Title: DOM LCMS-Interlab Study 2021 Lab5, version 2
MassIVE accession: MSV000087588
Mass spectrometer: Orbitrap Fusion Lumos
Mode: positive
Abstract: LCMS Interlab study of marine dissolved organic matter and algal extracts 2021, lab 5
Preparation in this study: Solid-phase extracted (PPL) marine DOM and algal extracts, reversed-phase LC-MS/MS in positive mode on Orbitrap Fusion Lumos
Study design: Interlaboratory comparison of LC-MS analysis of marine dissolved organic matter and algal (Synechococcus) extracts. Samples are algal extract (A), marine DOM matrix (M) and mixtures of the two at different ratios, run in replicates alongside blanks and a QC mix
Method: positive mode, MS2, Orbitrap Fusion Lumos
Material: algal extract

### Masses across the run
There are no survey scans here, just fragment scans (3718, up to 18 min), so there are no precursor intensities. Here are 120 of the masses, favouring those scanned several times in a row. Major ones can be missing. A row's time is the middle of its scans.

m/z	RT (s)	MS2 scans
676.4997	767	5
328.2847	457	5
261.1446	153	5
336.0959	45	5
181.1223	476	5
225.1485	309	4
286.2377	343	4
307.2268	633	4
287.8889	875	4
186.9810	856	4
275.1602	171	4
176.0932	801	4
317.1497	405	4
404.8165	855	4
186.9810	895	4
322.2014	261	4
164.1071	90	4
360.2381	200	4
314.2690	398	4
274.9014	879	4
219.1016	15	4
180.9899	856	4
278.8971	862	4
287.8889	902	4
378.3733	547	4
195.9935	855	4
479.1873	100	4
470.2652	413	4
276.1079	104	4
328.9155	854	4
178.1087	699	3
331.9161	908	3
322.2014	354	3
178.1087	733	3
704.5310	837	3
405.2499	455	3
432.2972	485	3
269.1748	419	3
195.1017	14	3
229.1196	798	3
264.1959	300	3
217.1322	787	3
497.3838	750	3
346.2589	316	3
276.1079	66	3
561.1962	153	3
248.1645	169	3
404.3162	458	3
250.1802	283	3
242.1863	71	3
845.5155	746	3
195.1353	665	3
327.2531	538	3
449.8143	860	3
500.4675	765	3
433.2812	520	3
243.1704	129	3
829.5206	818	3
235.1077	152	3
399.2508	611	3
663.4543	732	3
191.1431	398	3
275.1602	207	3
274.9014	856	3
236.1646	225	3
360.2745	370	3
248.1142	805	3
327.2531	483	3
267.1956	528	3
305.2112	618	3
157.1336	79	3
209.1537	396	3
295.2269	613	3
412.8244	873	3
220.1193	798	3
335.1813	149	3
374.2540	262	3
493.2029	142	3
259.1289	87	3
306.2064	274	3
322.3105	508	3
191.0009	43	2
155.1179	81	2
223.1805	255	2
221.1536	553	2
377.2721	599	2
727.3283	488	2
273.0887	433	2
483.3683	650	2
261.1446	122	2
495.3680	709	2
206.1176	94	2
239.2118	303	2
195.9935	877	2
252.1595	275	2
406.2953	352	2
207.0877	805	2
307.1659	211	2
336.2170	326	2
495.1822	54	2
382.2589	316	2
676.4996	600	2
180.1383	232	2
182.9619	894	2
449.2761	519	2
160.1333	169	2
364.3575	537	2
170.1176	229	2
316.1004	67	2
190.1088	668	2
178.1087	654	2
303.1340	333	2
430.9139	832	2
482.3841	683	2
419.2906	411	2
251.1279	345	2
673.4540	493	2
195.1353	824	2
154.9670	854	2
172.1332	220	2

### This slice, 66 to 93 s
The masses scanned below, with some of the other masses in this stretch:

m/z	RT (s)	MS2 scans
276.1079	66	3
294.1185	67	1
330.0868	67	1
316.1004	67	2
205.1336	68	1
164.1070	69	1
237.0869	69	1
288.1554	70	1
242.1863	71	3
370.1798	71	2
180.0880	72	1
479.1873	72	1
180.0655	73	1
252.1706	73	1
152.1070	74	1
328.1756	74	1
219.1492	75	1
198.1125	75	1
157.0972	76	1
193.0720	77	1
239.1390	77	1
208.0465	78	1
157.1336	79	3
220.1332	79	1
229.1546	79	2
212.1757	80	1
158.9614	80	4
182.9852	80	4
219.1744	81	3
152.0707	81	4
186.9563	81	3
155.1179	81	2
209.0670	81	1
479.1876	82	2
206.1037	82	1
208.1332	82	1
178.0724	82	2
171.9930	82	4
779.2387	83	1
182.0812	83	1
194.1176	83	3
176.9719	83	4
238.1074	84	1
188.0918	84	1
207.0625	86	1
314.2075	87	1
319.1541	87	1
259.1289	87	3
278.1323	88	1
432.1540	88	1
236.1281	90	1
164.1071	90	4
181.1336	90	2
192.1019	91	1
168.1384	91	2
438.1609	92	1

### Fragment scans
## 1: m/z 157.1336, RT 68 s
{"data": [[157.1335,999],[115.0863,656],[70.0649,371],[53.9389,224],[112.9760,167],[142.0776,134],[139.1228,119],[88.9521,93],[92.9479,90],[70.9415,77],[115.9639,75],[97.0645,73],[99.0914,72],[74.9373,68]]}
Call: C8H17N2O+; most likely C8H16N2O as [M+H]+. No structure assigned. Estimated probability 0.90.
Peak assignments: m/z 157.1335 precursor | m/z 139.1228 C8H15N2+ (H2O lost) | m/z 115.0863 C5H11N2O+ (C3H6 lost) | m/z 99.0914 C5H11N2+ (C3H6O lost) | m/z 97.0645 C6H9O+ (C2H8N2 lost) | m/z 70.0649 C4H8N+ (C4H9NO lost)

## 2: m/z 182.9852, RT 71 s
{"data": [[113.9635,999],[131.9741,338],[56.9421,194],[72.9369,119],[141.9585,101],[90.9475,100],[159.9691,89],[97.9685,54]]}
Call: Likely inorganic or metal-containing ion. Estimated probability 0.80.

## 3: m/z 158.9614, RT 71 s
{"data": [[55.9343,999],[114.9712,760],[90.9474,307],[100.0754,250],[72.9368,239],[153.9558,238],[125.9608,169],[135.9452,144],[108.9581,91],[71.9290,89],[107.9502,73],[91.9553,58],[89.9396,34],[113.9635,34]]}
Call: Likely salt cluster ion. Estimated probability 0.80.

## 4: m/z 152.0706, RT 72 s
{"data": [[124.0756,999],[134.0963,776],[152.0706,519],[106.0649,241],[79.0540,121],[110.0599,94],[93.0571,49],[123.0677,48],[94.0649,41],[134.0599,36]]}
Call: Ion formula C8H10NO2+; adduct and structure open. Estimated probability 1.00. Likely class: Pyridines and derivatives.
Peak assignments: m/z 152.0706 precursor | m/z 124.0756 C7H10NO+ (CO lost) | m/z 110.0599 C6H8NO+ (C2H2O lost) | m/z 106.0649 C7H8N+ (CH2O2 lost) | m/z 94.0649 C6H8N+ (C2H2O2 lost) | m/z 79.0540 C6H7+ (C2H3NO2 lost)

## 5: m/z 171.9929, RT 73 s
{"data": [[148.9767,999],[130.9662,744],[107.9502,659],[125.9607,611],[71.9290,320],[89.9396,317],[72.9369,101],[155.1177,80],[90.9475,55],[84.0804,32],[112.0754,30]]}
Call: Likely inorganic or metal-containing ion. Estimated probability 0.80.

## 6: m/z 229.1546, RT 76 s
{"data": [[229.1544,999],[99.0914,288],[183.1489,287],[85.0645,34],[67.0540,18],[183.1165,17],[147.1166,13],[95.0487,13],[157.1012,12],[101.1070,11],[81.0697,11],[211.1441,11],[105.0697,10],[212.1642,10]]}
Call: C11H21N2O3+; most likely C11H20N2O3 as [M+H]+. No structure assigned. Estimated probability 0.93.
Peak assignments: m/z 229.1544 precursor | m/z 183.1489 C10H19N2O+ (CH2O2 lost) | m/z 99.0914 C5H11N2+ | m/z 95.0487 C6H7O+ | m/z 85.0645 C5H9O+ | m/z 67.0540 C5H7+

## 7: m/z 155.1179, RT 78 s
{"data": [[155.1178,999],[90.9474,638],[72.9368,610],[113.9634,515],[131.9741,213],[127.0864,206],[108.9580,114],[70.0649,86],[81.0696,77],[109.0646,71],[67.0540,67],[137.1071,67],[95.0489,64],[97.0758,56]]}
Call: Best ion formula, uncertain: C8H15N2O+. This spectrum alone may not be enough to confirm it. Some main peaks are unassigned, so the spectrum may be mixed.

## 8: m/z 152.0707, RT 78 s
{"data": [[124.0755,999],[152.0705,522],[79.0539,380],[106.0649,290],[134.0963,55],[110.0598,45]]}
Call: Ion formula C8H10NO2+; adduct and structure open. Estimated probability 1.00.
Peak assignments: m/z 152.0705 precursor | m/z 124.0755 C7H10NO+ (CO lost) | m/z 110.0598 C6H8NO+ (C2H2O lost) | m/z 106.0649 C7H8N+ (CH2O2 lost) | m/z 79.0539 C6H7+ (C2H3NO2 lost)

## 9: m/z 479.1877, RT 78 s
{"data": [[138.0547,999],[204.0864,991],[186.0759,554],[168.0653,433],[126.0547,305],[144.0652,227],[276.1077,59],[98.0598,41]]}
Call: [M+H-H2O]+ of C19H32N2O13; probably (NAG)(NAM)-None, CC(=O)NC1C(OC2C(CO)OC(O)C(NC(C)=O)C2OC(C)C(=O)O)OC(CO)C(O)C1O or a near isomer. Estimated probability 0.82.
Candidates, with the chance of each: 0.48 (NAG)(NAM)-None, CC(=O)NC1C(OC2C(CO)OC(O)C(NC(C)=O)C2OC(C)C(=O)O)OC(CO)C(O)C1O as [M+H-H2O]+ | 0.07 (NAG)(anNAM)-None, CC(=O)NC1C(OC2C3COC(O3)C(NC(C)=O)C2OC(C)C(=O)O)OC(CO)C(O)C1O as [M+H]+ | 0.07 beta-MurNAc-(1->4)-GlcpNAc, CC(=O)NC1C(O)OC(CO)C(OC2OC(CO)C(O)C(OC(C)C(=O)O)C2NC(C)=O)C1O as [M+H-H2O]+ | 0.03 CC(=O)NC1C(OC(=O)C(C)OC2C(O)C(CO)OC(O)C2NC(C)=O)OC(CO)C(O)C1O as [M+H-H2O]+ | 0.35 something else
Peak assignments: m/z 276.1077 C11H18NO7+ | m/z 204.0864 C8H14NO5+ | m/z 186.0759 C8H12NO4+ | m/z 168.0653 C8H10NO3+ | m/z 144.0652 C6H10NO3+ | m/z 138.0547 C7H8NO2+ | m/z 126.0547 C6H8NO2+ | m/z 98.0598 C5H8NO+

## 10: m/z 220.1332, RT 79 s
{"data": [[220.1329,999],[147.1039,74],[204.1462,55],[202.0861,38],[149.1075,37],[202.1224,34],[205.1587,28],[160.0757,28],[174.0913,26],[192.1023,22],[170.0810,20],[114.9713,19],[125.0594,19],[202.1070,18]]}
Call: Ion formula C13H18NO2+; adduct and structure open. Estimated probability 0.95.
Peak assignments: m/z 220.1329 precursor | m/z 202.1224 C13H16NO+ (H2O lost) | m/z 192.1023 C11H14NO2+ (C2H4 lost) | m/z 174.0913 C11H12NO+ (C2H6O lost) | m/z 160.0757 C10H10NO+ (C3H8O lost) | m/z 147.1039 C10H13N+• | m/z 125.0594 C7H9O2+ (C6H9N lost)

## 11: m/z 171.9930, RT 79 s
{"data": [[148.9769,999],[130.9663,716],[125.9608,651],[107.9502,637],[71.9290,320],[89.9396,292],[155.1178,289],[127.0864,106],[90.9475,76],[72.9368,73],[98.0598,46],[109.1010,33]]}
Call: Likely inorganic or metal-containing ion. Estimated probability 0.80.

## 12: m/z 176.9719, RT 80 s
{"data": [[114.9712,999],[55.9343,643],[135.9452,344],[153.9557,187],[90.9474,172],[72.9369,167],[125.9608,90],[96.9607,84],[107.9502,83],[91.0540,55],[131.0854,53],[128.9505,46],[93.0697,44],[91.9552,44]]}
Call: Likely inorganic or metal-containing ion. Estimated probability 0.80.

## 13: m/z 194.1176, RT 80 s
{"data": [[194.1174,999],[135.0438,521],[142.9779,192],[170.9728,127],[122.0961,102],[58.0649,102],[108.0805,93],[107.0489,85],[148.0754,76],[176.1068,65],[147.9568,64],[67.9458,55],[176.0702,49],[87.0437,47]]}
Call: C11H16NO2+; most likely C11H15NO2 as [M+H]+. No structure assigned. Estimated probability 0.80.
Peak assignments: m/z 194.1174 precursor | m/z 176.1068 C11H14NO+ (H2O lost) | m/z 148.0754 C9H10NO+ (C2H6O lost) | m/z 135.0438 C8H7O2+ (C3H9N lost) | m/z 122.0961 C8H12N+ (C3H4O2 lost) | m/z 108.0805 C7H10N+ (C4H6O2 lost) | m/z 107.0489 C7H7O+ (C4H9NO lost) | m/z 87.0437 C4H7O2+ | m/z 58.0649 C3H8N+

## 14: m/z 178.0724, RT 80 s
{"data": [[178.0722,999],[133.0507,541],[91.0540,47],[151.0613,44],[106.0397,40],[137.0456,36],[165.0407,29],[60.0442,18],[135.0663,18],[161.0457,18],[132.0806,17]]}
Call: Ion formula C7H8N5O+; adduct and structure open. Estimated probability 1.00.
Peak assignments: m/z 178.0722 precursor | m/z 151.0613 C6H7N4O+ (HCN lost) | m/z 137.0456 C5H5N4O+ (C2H3N lost) | m/z 133.0507 C6H5N4+ (CH3NO lost) | m/z 106.0397 C5H4N3+ (C2H4N2O lost)

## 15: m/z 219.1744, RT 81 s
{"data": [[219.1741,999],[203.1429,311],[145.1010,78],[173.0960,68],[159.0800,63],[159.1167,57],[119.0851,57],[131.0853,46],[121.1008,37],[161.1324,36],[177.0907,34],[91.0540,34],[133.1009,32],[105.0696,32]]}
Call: Ion formula C15H23O+; adduct and structure open. Estimated probability 1.00.
Peak assignments: m/z 219.1741 precursor | m/z 203.1429 C14H19O+ (CH4 lost) | m/z 161.1324 C12H17+ (C3H6O lost) | m/z 159.1167 C12H15+ (C3H8O lost) | m/z 145.1010 C11H13+ (C4H10O lost) | m/z 133.1009 C10H13+ (C5H10O lost) | m/z 131.0853 C10H11+ (C5H12O lost) | m/z 121.1008 C9H13+ (C6H10O lost) | m/z 119.0851 C9H11+ | m/z 105.0696 C8H9+ | m/z 91.0540 C7H7+

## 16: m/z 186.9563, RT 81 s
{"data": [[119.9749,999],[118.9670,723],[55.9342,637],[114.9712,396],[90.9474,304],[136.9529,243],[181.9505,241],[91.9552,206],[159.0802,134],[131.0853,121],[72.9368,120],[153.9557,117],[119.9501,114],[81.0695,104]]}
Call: Likely inorganic or metal-containing ion. Estimated probability 0.80.

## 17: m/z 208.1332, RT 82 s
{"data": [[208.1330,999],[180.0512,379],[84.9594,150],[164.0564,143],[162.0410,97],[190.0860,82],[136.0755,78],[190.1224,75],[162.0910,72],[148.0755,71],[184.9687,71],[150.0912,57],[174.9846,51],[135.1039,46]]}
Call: Best ion formula, uncertain: C12H18NO2+.

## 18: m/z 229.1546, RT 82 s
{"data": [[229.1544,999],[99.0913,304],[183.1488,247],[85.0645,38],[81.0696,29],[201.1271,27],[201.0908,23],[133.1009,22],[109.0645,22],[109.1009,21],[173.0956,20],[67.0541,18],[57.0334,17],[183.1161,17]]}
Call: C11H21N2O3+; most likely C11H20N2O3 as [M+H]+. No structure assigned. Estimated probability 0.91.
Peak assignments: m/z 229.1544 precursor | m/z 183.1488 C10H19N2O+ (CH2O2 lost) | m/z 133.1009 C10H13+ | m/z 109.1009 C8H13+ | m/z 109.0645 C7H9O+ | m/z 99.0913 C5H11N2+ | m/z 85.0645 C5H9O+ | m/z 81.0696 C6H9+ | m/z 67.0541 C5H7+ | m/z 57.0334 C3H5O+

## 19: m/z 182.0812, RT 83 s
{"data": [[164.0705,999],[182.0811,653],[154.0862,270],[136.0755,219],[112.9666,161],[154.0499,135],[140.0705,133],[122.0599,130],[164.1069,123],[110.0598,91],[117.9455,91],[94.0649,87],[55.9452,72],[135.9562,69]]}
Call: Ion formula C9H12NO3+; adduct and structure open. Estimated probability 1.00.
Peak assignments: m/z 182.0811 precursor | m/z 164.0705 C9H10NO2+ (H2O lost) | m/z 154.0862 C8H12NO2+ (CO lost) | m/z 154.0499 C7H8NO3+ (C2H4 lost) | m/z 140.0705 C7H10NO2+ (C2H2O lost) | m/z 136.0755 C8H10NO+ (CH2O2 lost) | m/z 122.0599 C7H8NO+ (C2H4O2 lost) | m/z 110.0598 C6H8NO+ (C3H4O2 lost) | m/z 94.0649 C6H8N+ (C3H4O3 lost)

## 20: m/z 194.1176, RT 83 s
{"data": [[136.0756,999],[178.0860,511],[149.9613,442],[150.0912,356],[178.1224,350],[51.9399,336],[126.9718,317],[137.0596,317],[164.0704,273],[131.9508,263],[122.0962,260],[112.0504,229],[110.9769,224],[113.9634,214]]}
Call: C11H16NO2+; most likely C11H15NO2 as [M+H]+. No structure assigned. Estimated probability 0.79.
Peak assignments: m/z 178.0860 C10H12NO2+ (CH4 lost) | m/z 164.0704 C9H10NO2+ (C2H6 lost) | m/z 150.0912 C9H12NO+ (C2H4O lost) | m/z 137.0596 C8H9O2+ (C3H7N lost) | m/z 136.0756 C8H10NO+ (C3H6O lost) | m/z 122.0962 C8H12N+ (C3H4O2 lost)

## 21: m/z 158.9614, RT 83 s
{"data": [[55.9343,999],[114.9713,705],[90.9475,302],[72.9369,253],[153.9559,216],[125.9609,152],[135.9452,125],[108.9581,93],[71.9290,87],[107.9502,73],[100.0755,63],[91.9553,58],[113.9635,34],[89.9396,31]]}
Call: Likely salt cluster ion. Estimated probability 0.80.

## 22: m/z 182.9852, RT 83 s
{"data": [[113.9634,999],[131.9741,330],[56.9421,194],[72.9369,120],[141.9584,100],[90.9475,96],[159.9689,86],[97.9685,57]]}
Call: Likely inorganic or metal-containing ion. Estimated probability 0.80.

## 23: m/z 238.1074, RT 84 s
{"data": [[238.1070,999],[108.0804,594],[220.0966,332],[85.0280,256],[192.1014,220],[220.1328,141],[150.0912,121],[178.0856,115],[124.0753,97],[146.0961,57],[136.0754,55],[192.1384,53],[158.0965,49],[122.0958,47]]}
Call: Ion formula C12H16NO4+; adduct and structure open. Estimated probability 0.99.
Peak assignments: m/z 238.1070 precursor | m/z 220.0966 C12H14NO3+ (H2O lost) | m/z 192.1014 C11H14NO2+ (CH2O2 lost) | m/z 178.0856 C10H12NO2+ (C2H4O2 lost) | m/z 158.0965 C11H12N+ (CH4O4 lost) | m/z 150.0912 C9H12NO+ (C3H4O3 lost) | m/z 146.0961 C10H12N+ (C2H4O4 lost) | m/z 136.0754 C8H10NO+ | m/z 124.0753 C7H10NO+ | m/z 122.0958 C8H12N+ | m/z 108.0804 C7H10N+ | m/z 85.0280 C4H5O2+

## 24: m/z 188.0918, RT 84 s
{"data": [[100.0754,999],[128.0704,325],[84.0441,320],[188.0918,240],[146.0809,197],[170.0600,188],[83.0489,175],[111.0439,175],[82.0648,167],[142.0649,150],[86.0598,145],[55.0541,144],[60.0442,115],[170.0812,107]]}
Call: C8H14NO4+; most likely C8H15NO5 as [M+H-H2O]+. No structure assigned. Estimated probability 0.82. Likely class: Organooxygen compounds. This scan alone may not settle the call.
Candidates for C8H15NO5 [M+H-H2O]+, with the chance of each: 0.10 3-acetamido-3,6-dideoxy-glucose, CC(=O)NC1C(O)C(C)OC(O)C1O | 0.09 2-(Acetylamino)-2,6-Dideoxy-Alpha-Galactopyranose, CC(=O)NC1C(O)OC(C)C(O)C1O | 0.81 something else
Peak assignments: m/z 188.0918 precursor | m/z 170.0812 C8H12NO3+ (H2O lost) | m/z 146.0809 C6H12NO3+ (C2H2O lost) | m/z 128.0704 C6H10NO2+ (C2H4O2 lost) | m/z 111.0439 C6H7O2+ (C2H7NO2 lost) | m/z 100.0754 C5H10NO+ (C3H4O3 lost) | m/z 86.0598 C4H8NO+ | m/z 84.0441 C4H6NO+ | m/z 83.0489 C5H7O+ | m/z 82.0648 C5H8N+ | m/z 60.0442 C2H6NO+ | m/z 55.0541 C4H7+

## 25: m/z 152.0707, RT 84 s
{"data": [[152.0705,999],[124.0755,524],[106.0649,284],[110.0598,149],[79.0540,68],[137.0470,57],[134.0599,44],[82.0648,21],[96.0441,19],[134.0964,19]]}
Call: Ion formula C8H10NO2+; adduct and structure open. Estimated probability 1.00.
Peak assignments: m/z 152.0705 precursor | m/z 137.0470 C7H7NO2+• | m/z 134.0599 C8H8NO+ (H2O lost) | m/z 124.0755 C7H10NO+ (CO lost) | m/z 110.0598 C6H8NO+ (C2H2O lost) | m/z 106.0649 C7H8N+ (CH2O2 lost) | m/z 82.0648 C5H8N+ (C3H2O2 lost) | m/z 79.0540 C6H7+ (C2H3NO2 lost)

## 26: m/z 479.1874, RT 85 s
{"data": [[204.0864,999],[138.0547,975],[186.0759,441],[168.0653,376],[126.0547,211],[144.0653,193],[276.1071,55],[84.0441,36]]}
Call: [M+H-H2O]+ of C19H32N2O13; probably (NAG)(NAM)-None, CC(=O)NC1C(OC2C(CO)OC(O)C(NC(C)=O)C2OC(C)C(=O)O)OC(CO)C(O)C1O or a near isomer. Estimated probability 0.82. Likely class: Organooxygen compounds.
Candidates, with the chance of each: 0.48 (NAG)(NAM)-None, CC(=O)NC1C(OC2C(CO)OC(O)C(NC(C)=O)C2OC(C)C(=O)O)OC(CO)C(O)C1O as [M+H-H2O]+ | 0.07 (NAG)(anNAM)-None, CC(=O)NC1C(OC2C3COC(O3)C(NC(C)=O)C2OC(C)C(=O)O)OC(CO)C(O)C1O as [M+H]+ | 0.07 beta-MurNAc-(1->4)-GlcpNAc, CC(=O)NC1C(O)OC(CO)C(OC2OC(CO)C(O)C(OC(C)C(=O)O)C2NC(C)=O)C1O as [M+H-H2O]+ | 0.03 CC(=O)NC1C(OC(=O)C(C)OC2C(O)C(CO)OC(O)C2NC(C)=O)OC(CO)C(O)C1O as [M+H-H2O]+ | 0.35 something else
Peak assignments: m/z 276.1071 C11H18NO7+ | m/z 204.0864 C8H14NO5+ | m/z 186.0759 C8H12NO4+ | m/z 168.0653 C8H10NO3+ | m/z 144.0653 C6H10NO3+ | m/z 138.0547 C7H8NO2+ | m/z 126.0547 C6H8NO2+

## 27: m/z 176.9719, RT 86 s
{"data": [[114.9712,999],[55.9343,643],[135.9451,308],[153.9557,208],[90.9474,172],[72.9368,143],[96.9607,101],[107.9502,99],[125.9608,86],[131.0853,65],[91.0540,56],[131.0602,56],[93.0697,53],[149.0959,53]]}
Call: Likely inorganic or metal-containing ion. Estimated probability 0.80.

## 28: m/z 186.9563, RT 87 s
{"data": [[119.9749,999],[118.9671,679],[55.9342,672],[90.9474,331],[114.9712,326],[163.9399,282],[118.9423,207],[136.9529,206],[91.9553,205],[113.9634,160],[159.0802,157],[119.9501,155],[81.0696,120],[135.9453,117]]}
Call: Likely inorganic or metal-containing ion. Estimated probability 0.80.

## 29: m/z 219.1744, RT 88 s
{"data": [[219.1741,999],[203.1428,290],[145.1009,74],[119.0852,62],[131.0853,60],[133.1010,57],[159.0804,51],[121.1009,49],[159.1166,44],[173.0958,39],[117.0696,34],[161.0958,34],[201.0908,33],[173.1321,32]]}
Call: Ion formula C15H23O+; adduct and structure open. Estimated probability 1.00.
Peak assignments: m/z 219.1741 precursor | m/z 203.1428 C14H19O+ (CH4 lost) | m/z 173.1321 C13H17+ (C2H6O lost) | m/z 161.0958 C11H13O+ (C4H10 lost) | m/z 159.1166 C12H15+ (C3H8O lost) | m/z 145.1009 C11H13+ (C4H10O lost) | m/z 133.1010 C10H13+ (C5H10O lost) | m/z 131.0853 C10H11+ (C5H12O lost) | m/z 121.1009 C9H13+ (C6H10O lost) | m/z 119.0852 C9H11+ | m/z 117.0696 C9H9+

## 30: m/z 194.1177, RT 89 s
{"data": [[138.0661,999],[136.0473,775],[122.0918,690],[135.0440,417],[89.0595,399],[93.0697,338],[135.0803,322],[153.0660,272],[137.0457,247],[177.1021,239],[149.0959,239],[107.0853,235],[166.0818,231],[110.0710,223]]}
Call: Best ion formula, uncertain: C11H16NO2+. Estimated probability 0.88.
Peak assignments: m/z 149.0959 C10H13O+ (CH3NO lost) | m/z 135.0803 C9H11O+ (C2H5NO lost) | m/z 135.0440 C8H7O2+ (C3H9N lost) | m/z 107.0853 C8H11+ (C3H5NO2 lost) | m/z 93.0697 C7H9+

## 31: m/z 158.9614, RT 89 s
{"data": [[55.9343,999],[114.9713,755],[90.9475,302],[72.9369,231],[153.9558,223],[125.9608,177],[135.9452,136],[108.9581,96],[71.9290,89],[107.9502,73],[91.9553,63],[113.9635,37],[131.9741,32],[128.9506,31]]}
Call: Likely salt cluster ion. Estimated probability 0.80.

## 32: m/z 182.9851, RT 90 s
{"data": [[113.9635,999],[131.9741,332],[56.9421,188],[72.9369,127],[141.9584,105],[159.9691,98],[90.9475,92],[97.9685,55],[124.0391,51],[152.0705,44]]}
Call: Likely inorganic or metal-containing ion. Estimated probability 0.80.

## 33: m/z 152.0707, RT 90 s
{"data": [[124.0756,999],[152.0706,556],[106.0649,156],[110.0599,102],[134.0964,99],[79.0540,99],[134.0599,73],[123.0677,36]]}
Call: Ion formula C8H10NO2+; adduct and structure open. Estimated probability 1.00.
Peak assignments: m/z 152.0706 precursor | m/z 134.0599 C8H8NO+ (H2O lost) | m/z 124.0756 C7H10NO+ (CO lost) | m/z 110.0599 C6H8NO+ (C2H2O lost) | m/z 106.0649 C7H8N+ (CH2O2 lost) | m/z 79.0540 C6H7+ (C2H3NO2 lost)

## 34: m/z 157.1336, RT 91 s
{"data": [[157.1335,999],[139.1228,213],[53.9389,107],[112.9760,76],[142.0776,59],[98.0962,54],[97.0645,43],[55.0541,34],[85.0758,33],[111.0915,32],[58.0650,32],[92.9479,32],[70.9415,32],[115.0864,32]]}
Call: C8H17N2O+; most likely C8H16N2O as [M+H]+. No structure assigned. Estimated probability 0.89.
Peak assignments: m/z 157.1335 precursor | m/z 139.1228 C8H15N2+ (H2O lost) | m/z 115.0864 C5H11N2O+ (C3H6 lost) | m/z 111.0915 C6H11N2+ (C2H6O lost) | m/z 98.0962 C6H12N+ (C2H5NO lost) | m/z 97.0645 C6H9O+ (C2H8N2 lost) | m/z 85.0758 C4H9N2+ (C4H8O lost) | m/z 58.0650 C3H8N+ (C5H9NO lost) | m/z 55.0541 C4H7+

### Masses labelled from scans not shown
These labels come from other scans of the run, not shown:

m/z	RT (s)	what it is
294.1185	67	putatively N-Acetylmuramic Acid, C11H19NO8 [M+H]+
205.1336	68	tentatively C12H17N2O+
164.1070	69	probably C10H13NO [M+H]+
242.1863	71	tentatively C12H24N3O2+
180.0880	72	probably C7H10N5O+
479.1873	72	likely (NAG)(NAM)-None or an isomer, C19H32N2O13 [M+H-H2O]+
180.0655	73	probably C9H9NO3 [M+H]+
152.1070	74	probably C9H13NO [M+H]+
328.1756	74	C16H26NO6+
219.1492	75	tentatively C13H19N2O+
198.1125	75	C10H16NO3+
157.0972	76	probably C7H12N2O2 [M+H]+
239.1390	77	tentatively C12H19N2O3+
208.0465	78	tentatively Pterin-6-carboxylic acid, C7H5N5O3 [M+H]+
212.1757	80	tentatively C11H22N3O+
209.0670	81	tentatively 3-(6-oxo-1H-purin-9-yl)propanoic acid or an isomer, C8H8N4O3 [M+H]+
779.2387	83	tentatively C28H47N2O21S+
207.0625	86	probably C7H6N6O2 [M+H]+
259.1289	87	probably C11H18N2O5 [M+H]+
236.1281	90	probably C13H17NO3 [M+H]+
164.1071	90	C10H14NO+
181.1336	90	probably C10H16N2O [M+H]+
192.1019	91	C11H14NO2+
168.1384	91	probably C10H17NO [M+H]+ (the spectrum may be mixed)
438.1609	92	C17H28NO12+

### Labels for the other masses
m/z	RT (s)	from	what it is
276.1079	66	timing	probably [M+H-H2O]+ of the molecule that gives 294.1185 (putatively N-Acetylmuramic Acid)
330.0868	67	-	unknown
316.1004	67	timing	probably [M+Na]+ of the molecule that gives 294.1185 (putatively N-Acetylmuramic Acid)
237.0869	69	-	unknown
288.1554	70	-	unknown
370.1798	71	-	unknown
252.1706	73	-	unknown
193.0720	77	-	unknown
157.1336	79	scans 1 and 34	probably C8H16N2O [M+H]+
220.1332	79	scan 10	C13H18NO2+
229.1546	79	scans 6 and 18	probably C11H20N2O3 [M+H]+
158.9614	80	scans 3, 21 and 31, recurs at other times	probably a salt cluster ion (perhaps background, or a peak's tail)
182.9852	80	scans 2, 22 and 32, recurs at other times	probably an inorganic or metal-containing ion (perhaps background, or a peak's tail)
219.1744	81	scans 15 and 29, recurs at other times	C15H23O+ (perhaps background, or a peak's tail)
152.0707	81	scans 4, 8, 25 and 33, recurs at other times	C8H10NO2+ (perhaps background, or a peak's tail)
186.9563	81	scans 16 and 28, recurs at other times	probably an inorganic or metal-containing ion (perhaps background, or a peak's tail)
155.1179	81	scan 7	tentatively C8H15N2O+ (the spectrum may be mixed)
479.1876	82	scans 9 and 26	likely (NAG)(NAM)-None or an isomer, C19H32N2O13 [M+H-H2O]+
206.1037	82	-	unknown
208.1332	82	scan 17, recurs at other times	tentatively C12H18NO2+ (perhaps background, or a peak's tail)
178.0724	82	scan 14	C7H8N5O+
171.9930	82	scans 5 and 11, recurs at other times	probably an inorganic or metal-containing ion (perhaps background, or a peak's tail)
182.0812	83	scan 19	C9H12NO3+
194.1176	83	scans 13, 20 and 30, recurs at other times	probably C11H15NO2 [M+H]+ (perhaps background, or a peak's tail)
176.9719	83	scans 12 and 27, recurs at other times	probably an inorganic or metal-containing ion (perhaps background, or a peak's tail)
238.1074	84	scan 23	C12H16NO4+
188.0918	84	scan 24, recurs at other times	probably C8H15NO5 [M+H-H2O]+ (perhaps background, or a peak's tail)
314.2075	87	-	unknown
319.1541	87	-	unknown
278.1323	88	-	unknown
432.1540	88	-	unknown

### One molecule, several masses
- At 67 s, 3 masses probably come from one molecule, putatively N-Acetylmuramic Acid (C11H19NO8): 294.1185 [M+H]+, 316.1004 [M+Na]+ and 276.1079 [M+H-H2O]+.